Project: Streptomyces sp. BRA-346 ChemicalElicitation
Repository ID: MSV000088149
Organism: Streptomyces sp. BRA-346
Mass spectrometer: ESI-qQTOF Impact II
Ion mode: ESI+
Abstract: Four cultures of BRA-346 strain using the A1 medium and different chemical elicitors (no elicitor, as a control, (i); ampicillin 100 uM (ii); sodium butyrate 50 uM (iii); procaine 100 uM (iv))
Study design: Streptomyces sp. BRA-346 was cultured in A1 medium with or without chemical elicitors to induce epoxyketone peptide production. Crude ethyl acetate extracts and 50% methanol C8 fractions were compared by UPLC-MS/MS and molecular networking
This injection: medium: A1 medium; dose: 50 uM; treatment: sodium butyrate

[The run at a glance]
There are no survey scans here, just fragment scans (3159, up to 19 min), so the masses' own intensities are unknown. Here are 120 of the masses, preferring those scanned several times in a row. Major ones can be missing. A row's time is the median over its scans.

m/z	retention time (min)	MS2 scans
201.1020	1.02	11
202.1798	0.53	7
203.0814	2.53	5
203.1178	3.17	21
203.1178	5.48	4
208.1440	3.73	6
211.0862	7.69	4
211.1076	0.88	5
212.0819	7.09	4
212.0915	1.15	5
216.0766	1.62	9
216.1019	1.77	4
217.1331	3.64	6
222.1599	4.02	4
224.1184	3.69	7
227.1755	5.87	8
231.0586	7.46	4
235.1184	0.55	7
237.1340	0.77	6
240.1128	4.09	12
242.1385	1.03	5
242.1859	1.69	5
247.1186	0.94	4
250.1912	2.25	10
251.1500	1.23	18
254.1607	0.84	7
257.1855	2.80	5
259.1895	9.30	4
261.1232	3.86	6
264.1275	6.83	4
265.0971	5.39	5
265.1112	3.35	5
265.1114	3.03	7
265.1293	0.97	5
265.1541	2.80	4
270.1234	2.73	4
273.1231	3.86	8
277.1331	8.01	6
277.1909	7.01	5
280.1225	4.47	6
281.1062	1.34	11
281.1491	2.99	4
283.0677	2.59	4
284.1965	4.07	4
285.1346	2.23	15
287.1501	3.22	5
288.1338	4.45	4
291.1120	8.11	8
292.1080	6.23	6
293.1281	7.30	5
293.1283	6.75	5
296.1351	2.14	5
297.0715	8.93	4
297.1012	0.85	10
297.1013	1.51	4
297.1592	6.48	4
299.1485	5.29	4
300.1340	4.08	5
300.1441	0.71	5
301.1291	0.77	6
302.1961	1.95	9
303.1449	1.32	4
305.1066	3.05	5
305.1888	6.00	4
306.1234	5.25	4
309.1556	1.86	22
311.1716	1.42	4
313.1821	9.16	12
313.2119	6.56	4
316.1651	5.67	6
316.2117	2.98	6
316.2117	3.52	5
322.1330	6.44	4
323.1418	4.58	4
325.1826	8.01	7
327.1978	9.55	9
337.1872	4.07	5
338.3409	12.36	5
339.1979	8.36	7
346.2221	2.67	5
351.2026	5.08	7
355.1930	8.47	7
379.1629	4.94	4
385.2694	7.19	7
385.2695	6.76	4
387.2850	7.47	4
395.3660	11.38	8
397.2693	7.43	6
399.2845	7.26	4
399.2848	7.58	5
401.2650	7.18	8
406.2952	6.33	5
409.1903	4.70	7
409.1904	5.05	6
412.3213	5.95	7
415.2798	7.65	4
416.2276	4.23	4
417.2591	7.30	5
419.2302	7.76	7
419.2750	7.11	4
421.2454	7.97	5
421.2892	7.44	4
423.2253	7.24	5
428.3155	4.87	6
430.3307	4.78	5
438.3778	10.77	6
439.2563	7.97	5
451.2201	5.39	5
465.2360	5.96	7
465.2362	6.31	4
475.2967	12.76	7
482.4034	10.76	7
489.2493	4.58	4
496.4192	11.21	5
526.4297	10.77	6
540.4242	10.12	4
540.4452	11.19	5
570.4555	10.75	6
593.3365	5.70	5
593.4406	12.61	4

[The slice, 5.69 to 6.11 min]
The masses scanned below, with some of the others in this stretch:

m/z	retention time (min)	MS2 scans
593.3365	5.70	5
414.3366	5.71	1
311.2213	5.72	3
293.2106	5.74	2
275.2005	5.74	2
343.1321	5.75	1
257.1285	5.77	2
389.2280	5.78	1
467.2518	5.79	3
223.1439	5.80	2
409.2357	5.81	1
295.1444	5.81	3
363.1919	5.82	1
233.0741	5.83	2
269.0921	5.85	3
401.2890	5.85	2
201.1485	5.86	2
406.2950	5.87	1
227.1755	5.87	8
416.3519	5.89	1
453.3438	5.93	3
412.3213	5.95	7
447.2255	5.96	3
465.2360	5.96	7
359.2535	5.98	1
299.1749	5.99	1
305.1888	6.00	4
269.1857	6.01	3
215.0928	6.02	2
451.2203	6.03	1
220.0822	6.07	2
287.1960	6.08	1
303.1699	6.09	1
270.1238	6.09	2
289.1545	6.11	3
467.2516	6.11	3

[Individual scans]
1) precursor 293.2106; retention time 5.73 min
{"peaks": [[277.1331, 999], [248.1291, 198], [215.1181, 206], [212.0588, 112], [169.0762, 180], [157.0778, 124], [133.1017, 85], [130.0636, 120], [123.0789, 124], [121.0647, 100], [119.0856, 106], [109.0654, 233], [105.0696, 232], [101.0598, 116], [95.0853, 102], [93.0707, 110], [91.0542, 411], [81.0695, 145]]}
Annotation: Best ion formula, uncertain: C18H29O3+. This ion alone may not settle the call. Much of the strong signal is not assigned to this ion.

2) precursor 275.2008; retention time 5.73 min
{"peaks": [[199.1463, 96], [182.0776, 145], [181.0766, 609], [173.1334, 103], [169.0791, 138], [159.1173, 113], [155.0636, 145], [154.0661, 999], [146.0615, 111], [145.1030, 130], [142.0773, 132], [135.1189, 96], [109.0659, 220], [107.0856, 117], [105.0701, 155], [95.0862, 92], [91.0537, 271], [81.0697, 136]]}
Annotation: Best ion formula, uncertain: C18H27O2+.

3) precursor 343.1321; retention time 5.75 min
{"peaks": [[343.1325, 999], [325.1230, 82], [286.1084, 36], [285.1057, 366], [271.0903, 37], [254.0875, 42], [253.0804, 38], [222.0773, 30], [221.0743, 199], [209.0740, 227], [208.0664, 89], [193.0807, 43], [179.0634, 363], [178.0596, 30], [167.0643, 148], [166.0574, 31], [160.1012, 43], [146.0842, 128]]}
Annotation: Mass differences fit H2O to 325.1230.

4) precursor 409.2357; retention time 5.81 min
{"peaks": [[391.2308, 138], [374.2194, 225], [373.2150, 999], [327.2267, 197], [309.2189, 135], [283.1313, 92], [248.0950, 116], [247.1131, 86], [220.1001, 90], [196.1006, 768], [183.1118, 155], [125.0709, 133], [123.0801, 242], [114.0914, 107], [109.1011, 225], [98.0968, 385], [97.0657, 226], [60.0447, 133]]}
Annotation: Mass differences fit 2 H2O to 373.2150. By mass alone: 114.0914 C6H12NO+, 109.1011 C8H13+, 98.0968 C6H12N+, 60.0447 C2H6NO+.

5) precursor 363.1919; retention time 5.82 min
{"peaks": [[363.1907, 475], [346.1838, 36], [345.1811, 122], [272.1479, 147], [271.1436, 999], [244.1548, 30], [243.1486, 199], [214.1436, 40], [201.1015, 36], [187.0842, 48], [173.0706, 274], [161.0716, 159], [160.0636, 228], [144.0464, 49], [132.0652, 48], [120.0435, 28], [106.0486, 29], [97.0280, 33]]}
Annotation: Mass differences fit H2O to 345.1811. Ranked ion formulas (unconfirmed): C19H27N2O5+, score 0.60. The first would be C19H26N2O5 as [M+H]+. If C19H27N2O5+: fragments: 345.1811 C19H25N2O4+, 271.1436 C16H19N2O2+, 243.1486 C15H19N2O+, 173.0706 C10H9N2O+, 161.0716 C9H9N2O+, 132.0652 C5H10NO3+.

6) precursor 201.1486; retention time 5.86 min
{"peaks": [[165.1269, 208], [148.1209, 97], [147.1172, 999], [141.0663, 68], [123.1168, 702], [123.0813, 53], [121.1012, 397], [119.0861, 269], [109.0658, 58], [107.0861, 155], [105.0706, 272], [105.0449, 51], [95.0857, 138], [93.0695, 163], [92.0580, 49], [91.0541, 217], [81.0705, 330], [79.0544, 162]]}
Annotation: Ion C11H21O3+, likely [M+H]+ of C11H20O3; structure open.
Fragment ions:
  m/z 79.0544 C6H7+
  m/z 81.0705 C6H9+
  m/z 91.0541 C7H7+
  m/z 93.0695 C7H9+
  m/z 95.0857 C7H11+
  m/z 105.0706 C8H9+
  m/z 107.0861 C8H11+
  m/z 119.0861 C9H11+
  m/z 121.1012 C9H13+
  m/z 123.0813 C8H11O+
  m/z 123.1168 C9H15+
  m/z 147.1172 C11H15+
  m/z 165.1269 C11H17O+

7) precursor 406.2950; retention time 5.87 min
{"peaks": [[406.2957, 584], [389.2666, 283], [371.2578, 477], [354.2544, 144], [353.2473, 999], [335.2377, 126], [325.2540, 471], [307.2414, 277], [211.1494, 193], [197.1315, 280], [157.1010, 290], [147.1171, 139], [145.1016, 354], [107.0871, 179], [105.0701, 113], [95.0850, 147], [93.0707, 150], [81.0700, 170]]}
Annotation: Ion formula C24H40NO4+; adduct and structure open.
Fragment ions:
  m/z 81.0700 C6H9+
  m/z 93.0707 C7H9+
  m/z 95.0850 C7H11+
  m/z 105.0701 C8H9+
  m/z 145.1016 C11H13+
  m/z 147.1171 C11H15+
  m/z 157.1010 C12H13+
  m/z 197.1315 C15H17+
  m/z 307.2414 C23H31+
  m/z 325.2540 C23H33O+
  m/z 335.2377 C24H31O+
  m/z 353.2473 C24H33O2+
  m/z 354.2544 C24H34O2+•
  m/z 371.2578 C24H35O3+
  m/z 389.2666 C24H37O4+
  m/z 406.2957 precursor

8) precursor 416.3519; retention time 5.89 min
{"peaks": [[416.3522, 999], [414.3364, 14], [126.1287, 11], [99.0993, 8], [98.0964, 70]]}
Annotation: Ion C27H46NO2+, likely [M+H]+ of C27H45NO2; structure open. Likely class: Steroids and steroid derivatives.
Ranked candidates for C27H45NO2 [M+H]+:
  Hupehenine, CC1CCC2C(C)C3CCC4C(CC5C4CC(O)C4CC(O)CCC45C)C3CN2C1: 28%
  Teinemine, CC1CCC(C(C)C2C(O)CC3C4CC=C5CC(O)CCC5(C)C4CCC32C)NC1: 15%
  CC1CCC2C(C)C3CCC4C(CC5C4CCC4(O)CC(O)CCC54C)C3CN2C1: 5%
  not listed: 52%
Fragment ions:
  m/z 98.0964 C6H12N+
  m/z 416.3522 precursor

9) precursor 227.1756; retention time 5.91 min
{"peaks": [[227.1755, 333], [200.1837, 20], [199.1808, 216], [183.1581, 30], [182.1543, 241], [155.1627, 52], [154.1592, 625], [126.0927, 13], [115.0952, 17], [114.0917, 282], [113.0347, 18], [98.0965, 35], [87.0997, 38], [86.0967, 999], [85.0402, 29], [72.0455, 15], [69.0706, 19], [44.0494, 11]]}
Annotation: Ion formula C12H23N2O2+; adduct and structure open. Likely class: Carboxylic acids and derivatives.
Fragment ions:
  m/z 86.0967 C5H12N+
  m/z 114.0917 C6H12NO+
  m/z 154.1592 C10H20N+
  m/z 182.1543 C11H20NO+
  m/z 199.1808 C11H23N2O+
  m/z 227.1755 precursor

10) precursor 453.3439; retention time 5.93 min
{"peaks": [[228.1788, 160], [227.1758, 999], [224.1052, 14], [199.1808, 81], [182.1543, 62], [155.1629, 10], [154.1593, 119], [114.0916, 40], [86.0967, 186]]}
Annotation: Ion formula C24H45N4O4+; adduct and structure open. Likely class: Carboxylic acids and derivatives.
Fragment ions:
  m/z 86.0967 C5H12N+
  m/z 114.0916 C6H12NO+
  m/z 154.1593 C10H20N+
  m/z 182.1543 C11H20NO+
  m/z 199.1808 C11H23N2O+
  m/z 227.1758 C12H23N2O2+

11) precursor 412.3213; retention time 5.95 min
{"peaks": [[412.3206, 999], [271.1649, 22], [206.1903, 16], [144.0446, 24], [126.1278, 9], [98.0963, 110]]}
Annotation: Ion formula C27H42NO2+; adduct and structure open.
Fragment ions:
  m/z 98.0963 C6H12N+
  m/z 126.1278 C8H16N+
  m/z 144.0446 C9H6NO+
  m/z 206.1903 C14H24N+
  m/z 412.3206 precursor

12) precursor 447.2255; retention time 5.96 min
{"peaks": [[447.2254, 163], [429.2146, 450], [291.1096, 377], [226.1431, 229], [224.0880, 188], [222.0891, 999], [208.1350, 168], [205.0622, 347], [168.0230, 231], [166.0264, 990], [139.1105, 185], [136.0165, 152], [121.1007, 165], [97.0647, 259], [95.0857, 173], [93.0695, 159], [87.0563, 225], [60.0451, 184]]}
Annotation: Mass differences fit H2O to 429.2146. By mass alone: 121.1007 C9H13+, 95.0857 C7H11+, 93.0695 C7H9+, 60.0451 C2H6NO+.

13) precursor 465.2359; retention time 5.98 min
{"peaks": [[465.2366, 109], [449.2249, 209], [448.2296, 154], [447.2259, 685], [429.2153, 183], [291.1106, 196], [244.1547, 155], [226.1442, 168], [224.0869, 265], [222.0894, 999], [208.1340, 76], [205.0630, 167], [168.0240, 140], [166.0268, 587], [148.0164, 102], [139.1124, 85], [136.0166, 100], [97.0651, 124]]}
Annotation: Mass differences fit H2O to 447.2259, 2 H2O to 429.2153. By mass alone: 139.1124 C9H15O+, 97.0651 C6H9O+.

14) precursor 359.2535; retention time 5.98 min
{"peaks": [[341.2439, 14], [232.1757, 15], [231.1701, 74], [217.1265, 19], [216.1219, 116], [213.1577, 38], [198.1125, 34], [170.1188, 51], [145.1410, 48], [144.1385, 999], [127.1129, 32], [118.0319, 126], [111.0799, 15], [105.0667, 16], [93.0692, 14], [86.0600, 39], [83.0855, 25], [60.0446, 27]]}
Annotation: Ranked ion formulas (unconfirmed): C18H35N2O5+, score 0.90. The first would be C18H34N2O5 as [M+H]+. If C18H35N2O5+: assigned product ions: 231.1701 C11H23N2O3+, 216.1219 C10H18NO4+, 144.1385 C8H18NO+.

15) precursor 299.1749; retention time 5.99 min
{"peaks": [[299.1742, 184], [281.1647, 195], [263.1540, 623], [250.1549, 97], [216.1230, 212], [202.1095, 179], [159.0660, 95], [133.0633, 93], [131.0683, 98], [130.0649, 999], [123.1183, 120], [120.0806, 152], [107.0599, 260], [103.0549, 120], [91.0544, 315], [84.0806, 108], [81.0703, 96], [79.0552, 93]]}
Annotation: Best ion formula, uncertain: C18H23N2O2+.
Fragment ions:
  m/z 81.0703 C6H9+
  m/z 84.0806 C5H10N+
  m/z 91.0544 C7H7+
  m/z 103.0549 C8H7+
  m/z 107.0599 C6H7N2+
  m/z 120.0806 C8H10N+
  m/z 130.0649 C9H8N+
  m/z 202.1095 C12H14N2O+•
  m/z 263.1540 C18H19N2+
  m/z 281.1647 C18H21N2O+
  m/z 299.1742 precursor

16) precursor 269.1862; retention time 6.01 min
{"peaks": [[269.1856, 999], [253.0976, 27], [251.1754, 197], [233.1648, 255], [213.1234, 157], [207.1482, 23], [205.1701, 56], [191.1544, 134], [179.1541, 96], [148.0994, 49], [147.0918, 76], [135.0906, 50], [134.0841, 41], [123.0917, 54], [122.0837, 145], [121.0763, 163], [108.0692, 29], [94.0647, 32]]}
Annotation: Ion C14H25N2O3+, likely [M+H]+ of C14H24N2O3; structure open.
Fragment ions:
  m/z 94.0647 C6H8N+
  m/z 108.0692 C6H8N2+•
  m/z 121.0763 C7H9N2+
  m/z 122.0837 C7H10N2+•
  m/z 123.0917 C7H11N2+
  m/z 134.0841 C8H10N2+•
  m/z 147.0918 C9H11N2+
  m/z 148.0994 C9H12N2+•
  m/z 179.1541 C11H19N2+
  m/z 191.1544 C12H19N2+
  m/z 205.1701 C13H21N2+
  m/z 207.1482 C12H19N2O+
  m/z 213.1234 C10H17N2O3+
  m/z 233.1648 C14H21N2O+
  m/z 251.1754 C14H23N2O2+
  m/z 269.1856 precursor

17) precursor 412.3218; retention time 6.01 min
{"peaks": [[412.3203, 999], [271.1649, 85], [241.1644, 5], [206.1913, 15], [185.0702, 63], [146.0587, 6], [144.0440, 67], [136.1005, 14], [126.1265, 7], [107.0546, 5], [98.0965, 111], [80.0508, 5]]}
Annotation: Ion formula C27H42NO2+; adduct and structure open. This scan alone may not settle the call.
Fragment ions:
  m/z 98.0965 C6H12N+
  m/z 144.0440 C9H6NO+
  m/z 206.1913 C14H24N+
  m/z 412.3203 precursor

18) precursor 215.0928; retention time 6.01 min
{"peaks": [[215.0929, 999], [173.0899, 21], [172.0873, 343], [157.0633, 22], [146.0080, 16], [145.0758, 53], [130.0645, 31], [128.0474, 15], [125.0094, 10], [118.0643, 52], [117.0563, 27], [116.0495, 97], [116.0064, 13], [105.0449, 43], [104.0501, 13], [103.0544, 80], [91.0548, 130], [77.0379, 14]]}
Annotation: Best ion formula, uncertain: C11H11N4O+.
Fragment ions:
  m/z 77.0379 C6H5+
  m/z 91.0548 C7H7+
  m/z 103.0544 C8H7+
  m/z 105.0449 C6H5N2+
  m/z 116.0495 C8H6N+
  m/z 118.0643 C8H8N+
  m/z 130.0645 C9H8N+
  m/z 145.0758 C9H9N2+
  m/z 172.0873 C10H10N3+
  m/z 215.0929 precursor

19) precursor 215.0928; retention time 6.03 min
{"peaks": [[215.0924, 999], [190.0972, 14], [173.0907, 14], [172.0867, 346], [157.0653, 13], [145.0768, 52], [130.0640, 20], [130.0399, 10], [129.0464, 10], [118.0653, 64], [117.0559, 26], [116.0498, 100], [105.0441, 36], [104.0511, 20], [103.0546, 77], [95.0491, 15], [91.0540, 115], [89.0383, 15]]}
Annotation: Best ion formula, uncertain: C11H11N4O+.
Fragment ions:
  m/z 89.0383 C7H5+
  m/z 91.0540 C7H7+
  m/z 95.0491 C6H7O+
  m/z 103.0546 C8H7+
  m/z 105.0441 C6H5N2+
  m/z 116.0498 C8H6N+
  m/z 118.0653 C8H8N+
  m/z 145.0768 C9H9N2+
  m/z 172.0867 C10H10N3+
  m/z 215.0924 precursor

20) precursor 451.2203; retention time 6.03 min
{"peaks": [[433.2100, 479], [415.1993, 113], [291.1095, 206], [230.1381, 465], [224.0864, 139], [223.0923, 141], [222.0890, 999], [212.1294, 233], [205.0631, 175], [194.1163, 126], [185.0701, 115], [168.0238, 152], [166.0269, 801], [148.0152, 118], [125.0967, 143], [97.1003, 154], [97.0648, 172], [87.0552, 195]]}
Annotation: Mass differences fit H2O to 433.2100, 2 H2O to 415.1993. By mass alone: 125.0967 C8H13O+, 97.1003 C7H13+, 97.0648 C6H9O+, 87.0552 C3H7N2O+.

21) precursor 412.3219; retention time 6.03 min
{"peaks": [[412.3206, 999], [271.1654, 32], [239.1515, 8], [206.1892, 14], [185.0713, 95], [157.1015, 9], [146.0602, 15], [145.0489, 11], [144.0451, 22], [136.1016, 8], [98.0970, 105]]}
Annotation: Ion formula C27H42NO2+; adduct and structure open. This scan alone may not settle the call.
Fragment ions:
  m/z 98.0970 C6H12N+
  m/z 144.0451 C9H6NO+
  m/z 146.0602 C9H8NO+
  m/z 157.1015 C12H13+
  m/z 206.1892 C14H24N+
  m/z 412.3206 precursor

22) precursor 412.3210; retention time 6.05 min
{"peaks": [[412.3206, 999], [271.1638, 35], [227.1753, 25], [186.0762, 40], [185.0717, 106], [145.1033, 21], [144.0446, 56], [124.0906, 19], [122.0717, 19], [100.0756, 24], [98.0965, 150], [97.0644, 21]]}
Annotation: Ion formula C27H42NO2+; adduct and structure open. This scan alone may not settle the call.
Fragment ions:
  m/z 97.0644 C6H9O+
  m/z 98.0965 C6H12N+
  m/z 100.0756 C5H10NO+
  m/z 122.0717 C8H10O+•
  m/z 144.0446 C9H6NO+
  m/z 412.3206 precursor

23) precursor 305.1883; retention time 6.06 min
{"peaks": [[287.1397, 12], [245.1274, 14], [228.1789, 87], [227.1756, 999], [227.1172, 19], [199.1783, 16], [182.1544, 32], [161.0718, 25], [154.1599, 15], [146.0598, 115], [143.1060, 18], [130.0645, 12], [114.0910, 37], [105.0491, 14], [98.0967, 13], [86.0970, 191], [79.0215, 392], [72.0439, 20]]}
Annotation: By mass alone: 86.0970 C5H12N+. Commonly read as 86.0970 (leucine or isoleucine immonium), though other structures fit. Ranked ion formulas (unconfirmed): C14H29N2O3S+, score 0.27.

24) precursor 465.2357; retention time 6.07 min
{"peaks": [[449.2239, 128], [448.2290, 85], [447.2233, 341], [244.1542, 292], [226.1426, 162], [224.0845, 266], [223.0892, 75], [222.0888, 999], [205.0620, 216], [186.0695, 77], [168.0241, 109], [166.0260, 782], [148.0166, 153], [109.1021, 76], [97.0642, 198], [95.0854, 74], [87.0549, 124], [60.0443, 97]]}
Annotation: By mass alone: 95.0854 C7H11+, 87.0549 C3H7N2O+, 60.0443 C2H6NO+. Ranked ion formulas (unconfirmed): C20H38N2O8P+, score 0.13.

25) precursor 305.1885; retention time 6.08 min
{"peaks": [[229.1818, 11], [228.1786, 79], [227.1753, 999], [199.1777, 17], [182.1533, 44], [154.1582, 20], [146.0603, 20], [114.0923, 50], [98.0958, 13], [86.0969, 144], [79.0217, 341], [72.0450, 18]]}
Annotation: By mass alone: 86.0969 C5H12N+. Ranked ion formulas (unconfirmed): C14H29N2O3S+, score 0.45.

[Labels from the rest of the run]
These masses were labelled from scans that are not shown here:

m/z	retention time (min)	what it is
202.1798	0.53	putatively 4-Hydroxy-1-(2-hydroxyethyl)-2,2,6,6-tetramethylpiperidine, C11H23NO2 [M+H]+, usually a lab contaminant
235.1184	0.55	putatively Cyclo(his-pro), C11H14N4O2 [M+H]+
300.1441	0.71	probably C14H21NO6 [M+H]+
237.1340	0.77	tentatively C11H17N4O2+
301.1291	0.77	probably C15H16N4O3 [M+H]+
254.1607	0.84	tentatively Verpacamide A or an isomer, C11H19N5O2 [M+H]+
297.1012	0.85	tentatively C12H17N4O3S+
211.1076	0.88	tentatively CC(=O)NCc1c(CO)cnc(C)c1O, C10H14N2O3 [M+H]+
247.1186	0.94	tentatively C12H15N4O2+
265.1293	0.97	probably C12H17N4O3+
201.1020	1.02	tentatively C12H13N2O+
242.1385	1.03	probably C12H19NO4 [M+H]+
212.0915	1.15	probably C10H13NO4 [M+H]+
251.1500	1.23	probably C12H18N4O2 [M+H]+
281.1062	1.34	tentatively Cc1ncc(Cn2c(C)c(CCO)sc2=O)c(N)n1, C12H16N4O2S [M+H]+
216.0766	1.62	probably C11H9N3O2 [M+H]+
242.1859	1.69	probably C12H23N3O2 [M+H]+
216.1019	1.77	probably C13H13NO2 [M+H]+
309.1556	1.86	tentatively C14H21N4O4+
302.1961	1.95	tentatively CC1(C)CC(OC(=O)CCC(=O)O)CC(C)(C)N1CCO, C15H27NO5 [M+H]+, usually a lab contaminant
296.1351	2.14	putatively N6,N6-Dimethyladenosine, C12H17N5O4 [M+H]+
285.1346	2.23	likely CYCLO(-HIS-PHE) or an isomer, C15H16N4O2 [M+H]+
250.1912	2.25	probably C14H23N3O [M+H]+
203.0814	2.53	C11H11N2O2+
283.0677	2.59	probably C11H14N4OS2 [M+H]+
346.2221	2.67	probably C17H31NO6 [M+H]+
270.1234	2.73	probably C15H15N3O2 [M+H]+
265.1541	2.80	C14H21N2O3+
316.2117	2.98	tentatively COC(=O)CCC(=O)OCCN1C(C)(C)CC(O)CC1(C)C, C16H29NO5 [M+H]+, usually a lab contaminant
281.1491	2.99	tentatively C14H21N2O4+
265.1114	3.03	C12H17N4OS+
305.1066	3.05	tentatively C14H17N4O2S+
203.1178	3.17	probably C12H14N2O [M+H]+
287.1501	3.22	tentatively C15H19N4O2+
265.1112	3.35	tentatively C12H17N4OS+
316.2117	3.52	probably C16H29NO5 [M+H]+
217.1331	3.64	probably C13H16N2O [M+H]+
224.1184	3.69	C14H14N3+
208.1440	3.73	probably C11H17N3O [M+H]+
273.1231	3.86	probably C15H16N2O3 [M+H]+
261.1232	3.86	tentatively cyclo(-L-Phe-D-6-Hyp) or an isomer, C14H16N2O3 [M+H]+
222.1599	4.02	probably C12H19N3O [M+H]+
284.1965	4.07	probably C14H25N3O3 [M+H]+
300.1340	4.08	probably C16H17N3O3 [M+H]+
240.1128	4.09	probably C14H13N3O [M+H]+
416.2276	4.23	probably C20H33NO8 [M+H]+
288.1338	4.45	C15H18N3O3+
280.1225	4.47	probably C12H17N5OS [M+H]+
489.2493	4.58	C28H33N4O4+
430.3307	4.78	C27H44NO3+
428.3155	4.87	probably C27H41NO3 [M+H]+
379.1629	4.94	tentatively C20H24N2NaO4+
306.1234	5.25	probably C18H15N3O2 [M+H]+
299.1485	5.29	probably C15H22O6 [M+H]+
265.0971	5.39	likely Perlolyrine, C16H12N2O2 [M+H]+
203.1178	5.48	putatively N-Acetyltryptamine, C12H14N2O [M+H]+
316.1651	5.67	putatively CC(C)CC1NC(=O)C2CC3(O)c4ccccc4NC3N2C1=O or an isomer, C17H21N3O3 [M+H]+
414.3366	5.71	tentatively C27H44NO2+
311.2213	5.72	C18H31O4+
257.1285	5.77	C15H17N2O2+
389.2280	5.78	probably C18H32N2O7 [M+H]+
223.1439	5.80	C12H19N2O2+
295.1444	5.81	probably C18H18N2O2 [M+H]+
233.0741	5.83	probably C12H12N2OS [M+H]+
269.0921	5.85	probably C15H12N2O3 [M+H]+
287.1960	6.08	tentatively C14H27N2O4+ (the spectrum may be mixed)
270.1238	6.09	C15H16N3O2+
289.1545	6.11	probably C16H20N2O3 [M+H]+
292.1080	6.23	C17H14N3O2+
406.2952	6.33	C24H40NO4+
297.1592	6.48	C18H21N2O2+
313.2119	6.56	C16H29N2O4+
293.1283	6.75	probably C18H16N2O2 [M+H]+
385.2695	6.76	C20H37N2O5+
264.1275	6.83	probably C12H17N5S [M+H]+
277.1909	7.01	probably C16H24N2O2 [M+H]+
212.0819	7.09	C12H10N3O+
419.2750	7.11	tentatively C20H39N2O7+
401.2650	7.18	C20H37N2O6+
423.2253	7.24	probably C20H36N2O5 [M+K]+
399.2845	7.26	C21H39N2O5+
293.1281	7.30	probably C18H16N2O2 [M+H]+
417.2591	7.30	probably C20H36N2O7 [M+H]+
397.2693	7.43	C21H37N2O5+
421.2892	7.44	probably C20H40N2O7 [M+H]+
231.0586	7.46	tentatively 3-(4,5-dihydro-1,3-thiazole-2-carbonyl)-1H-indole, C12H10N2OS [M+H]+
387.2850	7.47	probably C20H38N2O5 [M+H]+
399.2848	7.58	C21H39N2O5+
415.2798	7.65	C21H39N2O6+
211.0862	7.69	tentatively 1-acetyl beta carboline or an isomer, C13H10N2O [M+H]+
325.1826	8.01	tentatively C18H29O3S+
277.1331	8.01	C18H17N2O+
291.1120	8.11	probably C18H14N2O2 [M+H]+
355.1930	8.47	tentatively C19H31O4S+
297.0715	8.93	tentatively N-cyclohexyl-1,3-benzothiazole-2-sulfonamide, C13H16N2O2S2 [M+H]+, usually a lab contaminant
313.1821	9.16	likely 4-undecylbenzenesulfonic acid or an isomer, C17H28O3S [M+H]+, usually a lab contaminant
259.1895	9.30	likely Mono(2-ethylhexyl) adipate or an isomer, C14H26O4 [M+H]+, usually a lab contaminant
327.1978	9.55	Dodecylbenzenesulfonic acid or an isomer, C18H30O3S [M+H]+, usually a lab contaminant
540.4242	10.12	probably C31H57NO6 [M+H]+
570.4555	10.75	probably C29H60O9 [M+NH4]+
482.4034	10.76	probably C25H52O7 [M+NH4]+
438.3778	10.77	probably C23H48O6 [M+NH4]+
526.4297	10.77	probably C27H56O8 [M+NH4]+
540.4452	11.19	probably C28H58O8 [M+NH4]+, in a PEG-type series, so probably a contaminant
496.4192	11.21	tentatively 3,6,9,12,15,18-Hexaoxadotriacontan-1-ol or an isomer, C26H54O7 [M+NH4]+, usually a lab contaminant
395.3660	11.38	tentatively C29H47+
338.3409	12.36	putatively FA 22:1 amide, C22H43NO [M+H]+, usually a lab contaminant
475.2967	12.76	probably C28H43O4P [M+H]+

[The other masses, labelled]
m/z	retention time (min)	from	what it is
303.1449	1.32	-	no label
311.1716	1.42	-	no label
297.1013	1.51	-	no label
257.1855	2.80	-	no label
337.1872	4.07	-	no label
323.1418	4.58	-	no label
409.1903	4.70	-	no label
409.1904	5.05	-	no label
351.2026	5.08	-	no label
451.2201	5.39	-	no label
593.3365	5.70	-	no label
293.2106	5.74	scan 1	tentatively C18H29O3+ (the spectrum may be mixed)
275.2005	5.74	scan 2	tentatively C18H27O2+
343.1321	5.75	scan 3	no label
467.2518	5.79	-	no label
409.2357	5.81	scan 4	no label
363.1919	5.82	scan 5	no label
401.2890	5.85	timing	probably [2M+H]+ of the molecule that gives 201.1485 (C11H20O3)
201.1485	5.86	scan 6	probably C11H20O3 [M+H]+
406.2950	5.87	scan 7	C24H40NO4+
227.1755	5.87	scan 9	C12H23N2O2+
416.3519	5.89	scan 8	probably C27H45NO2 [M+H]+
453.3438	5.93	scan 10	C24H45N4O4+
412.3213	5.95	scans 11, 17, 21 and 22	C27H42NO2+
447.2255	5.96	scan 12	no label
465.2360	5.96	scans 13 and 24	no label
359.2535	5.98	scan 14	no label
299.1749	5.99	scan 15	tentatively C18H23N2O2+
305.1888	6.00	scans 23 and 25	no label
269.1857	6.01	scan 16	probably C14H24N2O3 [M+H]+
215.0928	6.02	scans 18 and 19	tentatively C11H11N4O+
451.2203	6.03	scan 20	no label
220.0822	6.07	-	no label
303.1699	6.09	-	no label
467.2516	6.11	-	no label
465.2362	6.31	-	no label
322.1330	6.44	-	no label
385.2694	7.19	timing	probably [M+H]+ of the molecule that gives 423.2253 (C20H36N2O5)
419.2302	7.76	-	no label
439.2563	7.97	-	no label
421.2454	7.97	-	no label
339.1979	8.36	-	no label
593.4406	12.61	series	likely a PEG-type polymer or detergent, in a series 44.026 Da apart in neutral mass

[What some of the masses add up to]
- At 5.86 min, 2 masses probably come from one molecule, C11H20O3: 201.1485 [M+H]+ and 401.2890 [2M+H]+.
- At 7.24 min, 2 masses probably come from one molecule, C20H36N2O5: 423.2253 [M+K]+ and 385.2694 [M+H]+.